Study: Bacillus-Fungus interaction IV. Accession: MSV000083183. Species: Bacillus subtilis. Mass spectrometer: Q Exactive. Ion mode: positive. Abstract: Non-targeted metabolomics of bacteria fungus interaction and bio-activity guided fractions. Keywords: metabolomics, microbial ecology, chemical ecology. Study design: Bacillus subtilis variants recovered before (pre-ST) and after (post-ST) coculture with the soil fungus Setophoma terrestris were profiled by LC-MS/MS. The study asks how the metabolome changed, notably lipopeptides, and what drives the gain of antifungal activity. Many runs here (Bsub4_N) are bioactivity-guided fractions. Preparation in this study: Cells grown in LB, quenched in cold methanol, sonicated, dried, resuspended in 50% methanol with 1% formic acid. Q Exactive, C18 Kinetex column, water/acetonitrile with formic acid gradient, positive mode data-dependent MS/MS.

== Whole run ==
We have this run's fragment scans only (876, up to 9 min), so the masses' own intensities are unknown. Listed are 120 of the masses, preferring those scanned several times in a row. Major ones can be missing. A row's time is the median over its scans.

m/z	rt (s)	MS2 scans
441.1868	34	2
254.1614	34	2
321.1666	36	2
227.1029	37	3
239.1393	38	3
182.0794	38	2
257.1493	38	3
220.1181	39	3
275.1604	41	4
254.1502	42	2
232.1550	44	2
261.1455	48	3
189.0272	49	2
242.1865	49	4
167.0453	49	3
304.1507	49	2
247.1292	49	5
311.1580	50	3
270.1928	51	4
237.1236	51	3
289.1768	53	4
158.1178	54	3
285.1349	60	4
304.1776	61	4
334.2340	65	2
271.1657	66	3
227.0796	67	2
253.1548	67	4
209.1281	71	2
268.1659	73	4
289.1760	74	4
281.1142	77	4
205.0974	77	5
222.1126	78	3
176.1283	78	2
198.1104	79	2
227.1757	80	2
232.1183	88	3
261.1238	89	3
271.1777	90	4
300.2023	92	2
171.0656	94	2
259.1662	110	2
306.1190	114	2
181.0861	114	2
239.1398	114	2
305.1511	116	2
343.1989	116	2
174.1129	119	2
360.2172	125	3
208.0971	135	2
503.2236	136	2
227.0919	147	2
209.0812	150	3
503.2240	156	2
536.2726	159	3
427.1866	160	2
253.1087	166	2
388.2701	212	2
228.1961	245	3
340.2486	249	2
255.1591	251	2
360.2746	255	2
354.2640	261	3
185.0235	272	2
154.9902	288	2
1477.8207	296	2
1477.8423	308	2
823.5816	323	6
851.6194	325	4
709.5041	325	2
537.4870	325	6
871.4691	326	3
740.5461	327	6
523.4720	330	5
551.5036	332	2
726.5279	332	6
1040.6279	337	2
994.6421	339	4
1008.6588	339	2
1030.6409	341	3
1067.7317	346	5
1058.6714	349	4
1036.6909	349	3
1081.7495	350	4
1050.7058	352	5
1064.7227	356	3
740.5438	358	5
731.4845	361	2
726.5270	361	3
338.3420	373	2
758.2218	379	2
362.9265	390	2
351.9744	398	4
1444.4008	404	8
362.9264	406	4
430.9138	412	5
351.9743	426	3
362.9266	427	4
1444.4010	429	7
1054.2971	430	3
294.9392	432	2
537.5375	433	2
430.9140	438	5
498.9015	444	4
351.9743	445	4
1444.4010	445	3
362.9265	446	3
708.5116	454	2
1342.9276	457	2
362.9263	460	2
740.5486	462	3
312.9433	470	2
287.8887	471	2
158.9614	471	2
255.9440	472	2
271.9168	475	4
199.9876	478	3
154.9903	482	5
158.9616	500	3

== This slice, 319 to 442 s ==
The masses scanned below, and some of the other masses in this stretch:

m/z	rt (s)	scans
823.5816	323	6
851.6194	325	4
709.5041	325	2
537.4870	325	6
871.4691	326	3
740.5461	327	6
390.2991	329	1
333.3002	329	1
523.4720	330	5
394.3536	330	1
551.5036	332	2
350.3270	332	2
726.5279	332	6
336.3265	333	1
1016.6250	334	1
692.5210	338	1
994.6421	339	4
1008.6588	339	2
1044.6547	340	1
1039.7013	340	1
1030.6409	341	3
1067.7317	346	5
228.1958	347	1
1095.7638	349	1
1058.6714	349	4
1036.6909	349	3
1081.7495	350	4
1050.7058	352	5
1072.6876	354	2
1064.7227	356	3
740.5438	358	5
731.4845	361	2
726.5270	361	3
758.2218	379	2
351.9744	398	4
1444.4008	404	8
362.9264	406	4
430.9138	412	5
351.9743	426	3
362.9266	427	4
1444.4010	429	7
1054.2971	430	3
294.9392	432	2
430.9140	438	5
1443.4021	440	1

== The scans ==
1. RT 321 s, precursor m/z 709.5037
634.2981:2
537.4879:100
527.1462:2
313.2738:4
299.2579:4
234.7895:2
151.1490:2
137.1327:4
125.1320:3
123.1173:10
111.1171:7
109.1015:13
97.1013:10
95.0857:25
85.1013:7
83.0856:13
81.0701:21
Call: C37H74O10P+; most likely C37H73O10P as [M+H]+. No structure assigned. Likely class: Glycerophospholipids.
Peak assignments:
81.0701: C6H9+
83.0856: C6H11+
85.1013: C6H13+
95.0857: C7H11+
97.1013: C7H13+
109.1015: C8H13+
111.1171: C8H15+
123.1173: C9H15+
137.1327: C10H17+
299.2579: C18H35O3+
313.2738: C19H37O3+
537.4879: C34H65O4+

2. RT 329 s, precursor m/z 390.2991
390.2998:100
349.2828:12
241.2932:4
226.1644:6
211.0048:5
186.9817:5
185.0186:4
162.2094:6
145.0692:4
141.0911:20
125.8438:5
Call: Composition C22H41NNaO3+; not identified further. This ion alone may not settle the call.

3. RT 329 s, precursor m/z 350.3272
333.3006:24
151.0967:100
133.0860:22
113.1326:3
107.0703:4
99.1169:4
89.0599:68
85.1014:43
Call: [M+NH4]+ of C19H40O4; a weak lead is 2-[2-(2-tridecoxyethoxy)ethoxy]ethanol, CCCCCCCCCCCCCOCCOCCOCCO or something close to it. Likely class: Organooxygen compounds.
Peak assignments:
85.1014: C6H13+
99.1169: C7H15+
107.0703: C4H11O3+
151.0967: C6H15O4+
333.3006: C19H41O4+ (NH3 lost)

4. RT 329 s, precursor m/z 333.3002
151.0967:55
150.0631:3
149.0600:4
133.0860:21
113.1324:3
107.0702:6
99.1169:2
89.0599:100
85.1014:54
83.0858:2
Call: Appears at about the same time as scan 3, and together they fit one molecule, C19H40O4, as [M+NH4]+ there and [M+H]+ here. The ion is then C19H41O4+.
Peak assignments:
85.1014: C6H13+
107.0702: C4H11O3+
151.0967: C6H15O4+

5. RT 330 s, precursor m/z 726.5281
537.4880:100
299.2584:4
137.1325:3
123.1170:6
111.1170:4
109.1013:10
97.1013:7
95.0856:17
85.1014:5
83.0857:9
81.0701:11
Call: PG 31:0, C37H73O10P, [M+NH4]+; phosphatidylglycerol (or its isomer BMP) by its class-specific fragments.
Peak assignments:
81.0701: C6H9+
83.0857: C6H11+
85.1014: C6H13+
95.0856: C7H11+
97.1013: C7H13+
109.1013: C8H13+
123.1170: C9H15+
299.2584: C18H35O3+
537.4880: C34H65O4+

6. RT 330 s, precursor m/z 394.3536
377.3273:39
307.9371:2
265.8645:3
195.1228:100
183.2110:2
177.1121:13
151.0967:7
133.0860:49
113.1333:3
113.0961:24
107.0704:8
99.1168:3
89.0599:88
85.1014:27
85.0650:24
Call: C21H48NO5+; most likely C21H44O5 as [M+NH4]+. No structure assigned. Likely class: Organooxygen compounds.
Structure candidates for C21H44O5 [M+NH4]+, most likely first:
13% 2-[2-[2-(2-tridecoxyethoxy)ethoxy]ethoxy]ethanol, CCCCCCCCCCCCCOCCOCCOCCOCCO
6% 2-[2-[2-(2-tridecan-7-yloxyethoxy)ethoxy]ethoxy]ethanol, CCCCCCC(CCCCCC)OCCOCCOCCOCCO
4% CCCCCCCCCCCC(C)OCCOCCOCCOCCO (in silico)
77% not listed
Peak assignments:
85.0650: C5H9O+
85.1014: C6H13+
107.0704: C4H11O3+
113.0961: C7H13O+
151.0967: C6H15O4+
195.1228: C8H19O5+
377.3273: C21H45O5+ (NH3 lost)

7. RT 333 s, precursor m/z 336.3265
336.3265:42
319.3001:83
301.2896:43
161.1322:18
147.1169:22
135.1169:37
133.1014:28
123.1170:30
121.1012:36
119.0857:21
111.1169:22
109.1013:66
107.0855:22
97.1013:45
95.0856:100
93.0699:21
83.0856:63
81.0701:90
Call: C22H42NO+; most likely C22H41NO as [M+H]+. No structure assigned.
Peak assignments:
81.0701: C6H9+
83.0856: C6H11+
93.0699: C7H9+
95.0856: C7H11+
97.1013: C7H13+
107.0855: C8H11+
109.1013: C8H13+
111.1169: C8H15+
119.0857: C9H11+
121.1012: C9H13+
123.1170: C9H15+
133.1014: C10H13+
135.1169: C10H15+
147.1169: C11H15+
161.1322: C12H17+
301.2896: C22H37+ (H2O + NH3 lost)
319.3001: C22H39O+ (NH3 lost)
336.3265: C22H42NO+ (precursor)

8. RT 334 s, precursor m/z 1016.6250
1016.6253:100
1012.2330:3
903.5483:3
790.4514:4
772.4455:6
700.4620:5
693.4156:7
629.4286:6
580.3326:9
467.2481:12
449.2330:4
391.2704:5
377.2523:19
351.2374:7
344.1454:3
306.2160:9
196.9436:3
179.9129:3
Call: C50H87N7NaO13+; most likely C50H87N7O13 as [M+Na]+. No structure assigned. Likely class: Peptidomimetics.
Peak assignments:
306.2160: C15H29N3NaO2+
1016.6253: C50H87N7NaO13+ (precursor)

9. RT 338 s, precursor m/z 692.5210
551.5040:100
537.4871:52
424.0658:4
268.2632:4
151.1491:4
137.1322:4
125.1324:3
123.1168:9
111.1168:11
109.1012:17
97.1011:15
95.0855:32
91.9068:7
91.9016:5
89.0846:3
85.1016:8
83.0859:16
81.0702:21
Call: phosphatidylethanolamine; PE 32:0; C37H74NO8P; [M+H]+.
Peak assignments:
81.0702: C6H9+
83.0859: C6H11+
85.1016: C6H13+
95.0855: C7H11+
97.1011: C7H13+
109.1012: C8H13+
111.1168: C8H15+
123.1168: C9H15+
137.1322: C10H17+
268.2632: C17H34NO+
537.4871: C34H65O4+
551.5040: C35H67O4+

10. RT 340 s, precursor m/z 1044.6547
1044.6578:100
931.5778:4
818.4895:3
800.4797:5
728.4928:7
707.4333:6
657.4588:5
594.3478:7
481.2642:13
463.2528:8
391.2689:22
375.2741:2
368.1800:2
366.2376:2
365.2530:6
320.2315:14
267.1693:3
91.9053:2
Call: Putatively Surfactin B (C52H91N7O13, [M+Na]+): CC(C)CCCCCCCCC1CC(=O)NC(CCC(=O)O)C(=O)NC(CC(C)C)C(=O)NC(CC(C)C)C(=O)NC(C(C)C)C(=O)NC(CC(=O)O)C(=O)NC(CC(C)C)C(=O)NC(CC(C)C)C(=O)O1 The spectrum does not place double bonds or branches.
Peak assignments:
320.2315: C16H31N3NaO2+
1044.6578: C52H91N7NaO13+ (precursor)

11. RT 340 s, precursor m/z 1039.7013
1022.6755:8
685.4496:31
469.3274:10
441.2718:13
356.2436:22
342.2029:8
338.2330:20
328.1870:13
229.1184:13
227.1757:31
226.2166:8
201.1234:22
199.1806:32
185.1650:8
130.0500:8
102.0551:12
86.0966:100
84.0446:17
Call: Appears at about the same time as scan 10, and together they fit one molecule, C52H91N7O13, as [M+Na]+ there and [M+NH4]+ here. [M+NH4]+ of C52H91N7O13: Surfactin B, CC(C)CCCCCCCCC1CC(=O)NC(CCC(=O)O)C(=O)NC(CC(C)C)C(=O)NC(CC(C)C)C(=O)NC(C(C)C)C(=O)NC(CC(=O)O)C(=O)NC(CC(C)C)C(=O)NC(CC(C)C)C(=O)O1, or an isomer much like it. Likely class: Peptidomimetics.
Structure candidates for C52H91N7O13 [M+NH4]+, most likely first:
17% Surfactin B, CC(C)CCCCCCCCC1CC(=O)NC(CCC(=O)O)C(=O)NC(CC(C)C)C(=O)NC(CC(C)C)C(=O)NC(C(C)C)C(=O)NC(CC(=O)O)C(=O)NC(CC(C)C)C(=O)NC(CC(C)C)C(=O)O1
9% Surfactin, CCCCCCCCCCCC1CC(=O)NC(CCC(=O)O)C(=O)NC(CC(C)C)C(=O)NC(CC(C)C)C(=O)NC(C(C)C)C(=O)NC(CC(=O)O)C(=O)NC(CC(C)C)C(=O)NC(CC(C)C)C(=O)O1
6% CCC(C)C1NC(=O)C(CC(C)C)NC(=O)C(CC(=O)O)NC(=O)C(C(C)C)NC(=O)C(CC(C)C)NC(=O)C(CC(C)C)NC(=O)C(CCC(=O)O)NC(=O)CC(CCCCCCCCC(C)C)OC1=O
4% CCC(C)CCCCCCCC1CC(=O)NC(CCC(=O)O)C(=O)NC(CC(C)C)C(=O)NC(CC(C)C)C(=O)NC(C(C)C)C(=O)NC(CC(=O)O)C(=O)NC(CC(C)C)C(=O)NC(CC(C)C)C(=O)O1
64% not listed
Peak assignments:
84.0446: C4H6NO+
86.0966: C5H12N+
102.0551: C4H8NO2+
130.0500: C5H8NO3+
185.1650: C10H21N2O+
199.1806: C11H23N2O+
201.1234: C9H17N2O3+
226.2166: C14H28NO+
227.1757: C12H23N2O2+
229.1184: C10H17N2O4+
1022.6755: C52H92N7O13+ (NH3 lost)

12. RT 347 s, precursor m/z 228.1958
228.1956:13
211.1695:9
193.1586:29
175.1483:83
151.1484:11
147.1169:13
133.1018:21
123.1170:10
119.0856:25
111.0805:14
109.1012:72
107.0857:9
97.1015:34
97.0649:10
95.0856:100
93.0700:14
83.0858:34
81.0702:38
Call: Composition C13H26NO2+; not identified further. Likely class: Fatty Acyls.
Peak assignments:
81.0702: C6H9+
83.0858: C6H11+
93.0700: C7H9+
95.0856: C7H11+
97.0649: C6H9O+
97.1015: C7H13+
107.0857: C8H11+
109.1012: C8H13+
111.0805: C7H11O+
119.0856: C9H11+
123.1170: C9H15+
133.1018: C10H13+
147.1169: C11H15+
151.1484: C11H19+ (C2H7NO2 lost)
175.1483: C13H19+ (2 H2O + NH3 lost)
193.1586: C13H21O+ (H2O + NH3 lost)
211.1695: C13H23O2+ (NH3 lost)
228.1956: C13H26NO2+ (precursor)

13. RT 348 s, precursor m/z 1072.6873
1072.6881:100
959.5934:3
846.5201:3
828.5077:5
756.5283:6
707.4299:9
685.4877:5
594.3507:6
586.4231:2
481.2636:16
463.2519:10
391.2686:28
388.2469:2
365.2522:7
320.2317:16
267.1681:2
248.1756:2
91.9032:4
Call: [M+Na]+ of C54H95N7O13: Surfactin D, CC(C)CCCCCCCCCCC1CC(=O)NC(CCC(=O)O)C(=O)NC(CC(C)C)C(=O)NC(CC(C)C)C(=O)NC(C(C)C)C(=O)NC(CC(=O)O)C(=O)NC(CC(C)C)C(=O)NC(CC(C)C)C(=O)O1, or an isomer much like it. Likely class: Peptidomimetics.
Structure candidates for C54H95N7O13 [M+Na]+, most likely first:
35% Surfactin D, CC(C)CCCCCCCCCCC1CC(=O)NC(CCC(=O)O)C(=O)NC(CC(C)C)C(=O)NC(CC(C)C)C(=O)NC(C(C)C)C(=O)NC(CC(=O)O)C(=O)NC(CC(C)C)C(=O)NC(CC(C)C)C(=O)O1
9% CCC(C)CCCCCCCCC1CC(=O)NC(CCC(=O)OC)C(=O)NC(CC(C)C)C(=O)NC(CC(C)C)C(=O)NC(C(C)C)C(=O)NC(CC(=O)O)C(=O)NC(CC(C)C)C(=O)NC(CC(C)C)C(=O)O1
7% CCCC1NC(=O)C(CCC(=O)O)NC(=O)CC(CCCCCCCCCCCC(C)C)OC(=O)C(C(C)C)NC(=O)C(CC(C)C)NC(=O)C(CC(=O)O)NC(=O)C(CC(C)C)NC(=O)C(CC(C)C)NC1=O
4% CCC(C)C1NC(=O)C(CC(C)C)NC(=O)C(CC(=O)O)NC(=O)C(C(C)C)NC(=O)C(CC(C)C)NC(=O)C(CC(C)C)NC(=O)C(CCC(=O)O)NC(=O)CC(CCCCCCCCCCC(C)C)OC1=O (in silico)
4% CCC(C)CCCCCCCCC1CC(=O)NC(CCC(=O)OC)C(=O)NC(CC(C)C)C(=O)NC(CC(C)C)C(=O)NC(C(C)C)C(=O)NC(CC(=O)O)C(=O)NC(CC(C)C)C(=O)NC(C(C)CC)C(=O)O1
41% not listed
Peak assignments:
248.1756: C14H22N3O+
267.1681: C12H24N2NaO3+
320.2317: C16H31N3NaO2+
1072.6881: C54H95N7NaO13+ (precursor)

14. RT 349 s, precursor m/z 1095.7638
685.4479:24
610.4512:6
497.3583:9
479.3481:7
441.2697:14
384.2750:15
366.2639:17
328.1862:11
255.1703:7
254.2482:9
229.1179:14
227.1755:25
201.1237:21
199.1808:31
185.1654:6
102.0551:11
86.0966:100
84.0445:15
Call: C56H103N8O13+; most likely C56H99N7O13 as [M+NH4]+. No structure assigned. Likely class: Peptidomimetics.
Peak assignments:
84.0445: C4H6NO+
86.0966: C5H12N+
102.0551: C4H8NO2+
185.1654: C10H21N2O+
199.1808: C11H23N2O+
201.1237: C9H17N2O3+
227.1755: C12H23N2O2+
229.1179: C10H17N2O4+
254.2482: C16H32NO+
255.1703: C13H23N2O3+
328.1862: C15H26N3O5+

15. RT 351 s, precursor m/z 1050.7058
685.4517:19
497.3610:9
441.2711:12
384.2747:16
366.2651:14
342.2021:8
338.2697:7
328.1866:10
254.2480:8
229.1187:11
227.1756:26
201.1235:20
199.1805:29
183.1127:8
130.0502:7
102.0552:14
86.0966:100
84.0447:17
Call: Elutes with scan 13, and the two masses fit one molecule, C54H95N7O13, as [M+Na]+ there and [M+H]+ here. So this ion is probably C54H96N7O13+.
Structure candidates for C54H95N7O13 [M+H]+, most likely first:
7% Surfactin D, CC(C)CCCCCCCCCCC1CC(=O)NC(CCC(=O)O)C(=O)NC(CC(C)C)C(=O)NC(CC(C)C)C(=O)NC(C(C)C)C(=O)NC(CC(=O)O)C(=O)NC(CC(C)C)C(=O)NC(CC(C)C)C(=O)O1
4% CCCCCCCCCCCCCC1CC(=O)NC(CCC(=O)O)C(=O)NC(CC(C)C)C(=O)NC(CC(C)C)C(=O)NC(C(C)C)C(=O)NC(CC(=O)O)C(=O)NC(CC(C)C)C(=O)NC(CC(C)C)C(=O)O1 (in silico)
89% not listed
Peak assignments:
84.0447: C4H6NO+
86.0966: C5H12N+
102.0552: C4H8NO2+
130.0502: C5H8NO3+
183.1127: C9H15N2O2+
199.1805: C11H23N2O+
201.1235: C9H17N2O3+
227.1756: C12H23N2O2+
254.2480: C16H32NO+
328.1866: C15H26N3O5+
338.2697: C20H36NO3+
342.2021: C16H28N3O5+

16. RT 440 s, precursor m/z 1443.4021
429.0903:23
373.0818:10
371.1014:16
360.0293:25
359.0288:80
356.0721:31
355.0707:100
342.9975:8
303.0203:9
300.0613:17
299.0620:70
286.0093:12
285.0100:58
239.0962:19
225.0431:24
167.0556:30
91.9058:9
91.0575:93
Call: Likely siloxane background ion.

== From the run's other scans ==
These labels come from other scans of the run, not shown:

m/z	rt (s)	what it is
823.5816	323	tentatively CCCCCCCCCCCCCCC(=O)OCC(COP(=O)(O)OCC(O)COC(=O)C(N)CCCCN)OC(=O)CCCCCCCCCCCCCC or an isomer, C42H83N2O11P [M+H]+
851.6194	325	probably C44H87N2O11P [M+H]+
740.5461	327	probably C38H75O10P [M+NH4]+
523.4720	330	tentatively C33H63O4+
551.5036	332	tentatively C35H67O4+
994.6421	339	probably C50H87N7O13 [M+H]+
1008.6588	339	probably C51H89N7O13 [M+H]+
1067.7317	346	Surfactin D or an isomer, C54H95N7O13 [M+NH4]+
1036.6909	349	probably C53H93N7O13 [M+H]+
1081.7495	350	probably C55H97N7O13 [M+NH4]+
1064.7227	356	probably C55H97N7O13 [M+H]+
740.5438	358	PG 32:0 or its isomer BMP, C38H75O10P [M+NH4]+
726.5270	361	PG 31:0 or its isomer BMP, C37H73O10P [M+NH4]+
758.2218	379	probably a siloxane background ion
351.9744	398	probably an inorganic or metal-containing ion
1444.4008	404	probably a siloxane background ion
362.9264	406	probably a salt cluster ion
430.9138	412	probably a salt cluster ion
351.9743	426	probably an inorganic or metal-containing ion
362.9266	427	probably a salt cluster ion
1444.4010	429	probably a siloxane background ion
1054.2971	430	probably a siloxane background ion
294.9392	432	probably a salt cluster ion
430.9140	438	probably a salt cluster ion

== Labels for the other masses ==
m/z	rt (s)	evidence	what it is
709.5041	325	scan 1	probably C37H73O10P [M+H]+
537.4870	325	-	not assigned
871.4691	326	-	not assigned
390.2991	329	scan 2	probably C22H41NNaO3+
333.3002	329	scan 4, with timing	probably [M+H]+ of the molecule that gives 350.3270 (tentatively 2-[2-(2-tridecoxyethoxy)ethoxy]ethanol or an isomer), usually a lab contaminant
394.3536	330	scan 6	probably C21H44O5 [M+NH4]+
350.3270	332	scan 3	tentatively 2-[2-(2-tridecoxyethoxy)ethoxy]ethanol or an isomer, C19H40O4 [M+NH4]+, usually a lab contaminant
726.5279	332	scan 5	PG 31:0 or its isomer BMP, C37H73O10P [M+NH4]+
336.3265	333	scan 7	probably C22H41NO [M+H]+
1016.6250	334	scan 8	probably C50H87N7O13 [M+Na]+
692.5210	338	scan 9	PE 32:0, C37H74NO8P [M+H]+
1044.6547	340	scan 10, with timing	probably [M+Na]+ of the molecule that gives 1039.7013 (Surfactin B or an isomer)
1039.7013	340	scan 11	Surfactin B or an isomer, C52H91N7O13 [M+NH4]+
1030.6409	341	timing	probably [M+Na]+ of the molecule that gives 1008.6588 (C51H89N7O13)
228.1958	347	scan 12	C13H26NO2+
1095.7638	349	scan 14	probably C56H99N7O13 [M+NH4]+
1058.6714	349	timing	probably [M+Na]+ of the molecule that gives 1036.6909 (C53H93N7O13)
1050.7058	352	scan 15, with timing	probably [M+H]+ of the molecule that gives 1072.6876 (Surfactin D or an isomer)
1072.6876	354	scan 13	Surfactin D or an isomer, C54H95N7O13 [M+Na]+
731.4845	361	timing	probably [M+Na]+ of the molecule that gives 726.5270 (PG 31:0 or its isomer BMP)
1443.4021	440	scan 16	probably a siloxane background ion

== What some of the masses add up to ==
- At 332 s, 2 masses probably come from one molecule, tentatively 2-[2-(2-tridecoxyethoxy)ethoxy]ethanol or an isomer (C19H40O4), usually a lab contaminant: 350.3270 [M+NH4]+ and 333.3002 [M+H]+.
- At 339 s, 2 masses probably come from one molecule, C51H89N7O13: 1008.6588 [M+H]+ and 1030.6409 [M+Na]+.
- At 340 s, 2 masses probably come from one molecule, Surfactin B or an isomer (C52H91N7O13): 1039.7013 [M+NH4]+ and 1044.6547 [M+Na]+.
- At 349 s, 2 masses probably come from one molecule, C53H93N7O13: 1036.6909 [M+H]+ and 1058.6714 [M+Na]+.
- At 354 s, 2 masses probably come from one molecule, Surfactin D or an isomer (C54H95N7O13): 1072.6876 [M+Na]+ and 1050.7058 [M+H]+.
- At 361 s, 2 masses probably come from one molecule, PG 31:0 or its isomer BMP (C37H73O10P): 726.5270 [M+NH4]+ and 731.4845 [M+Na]+.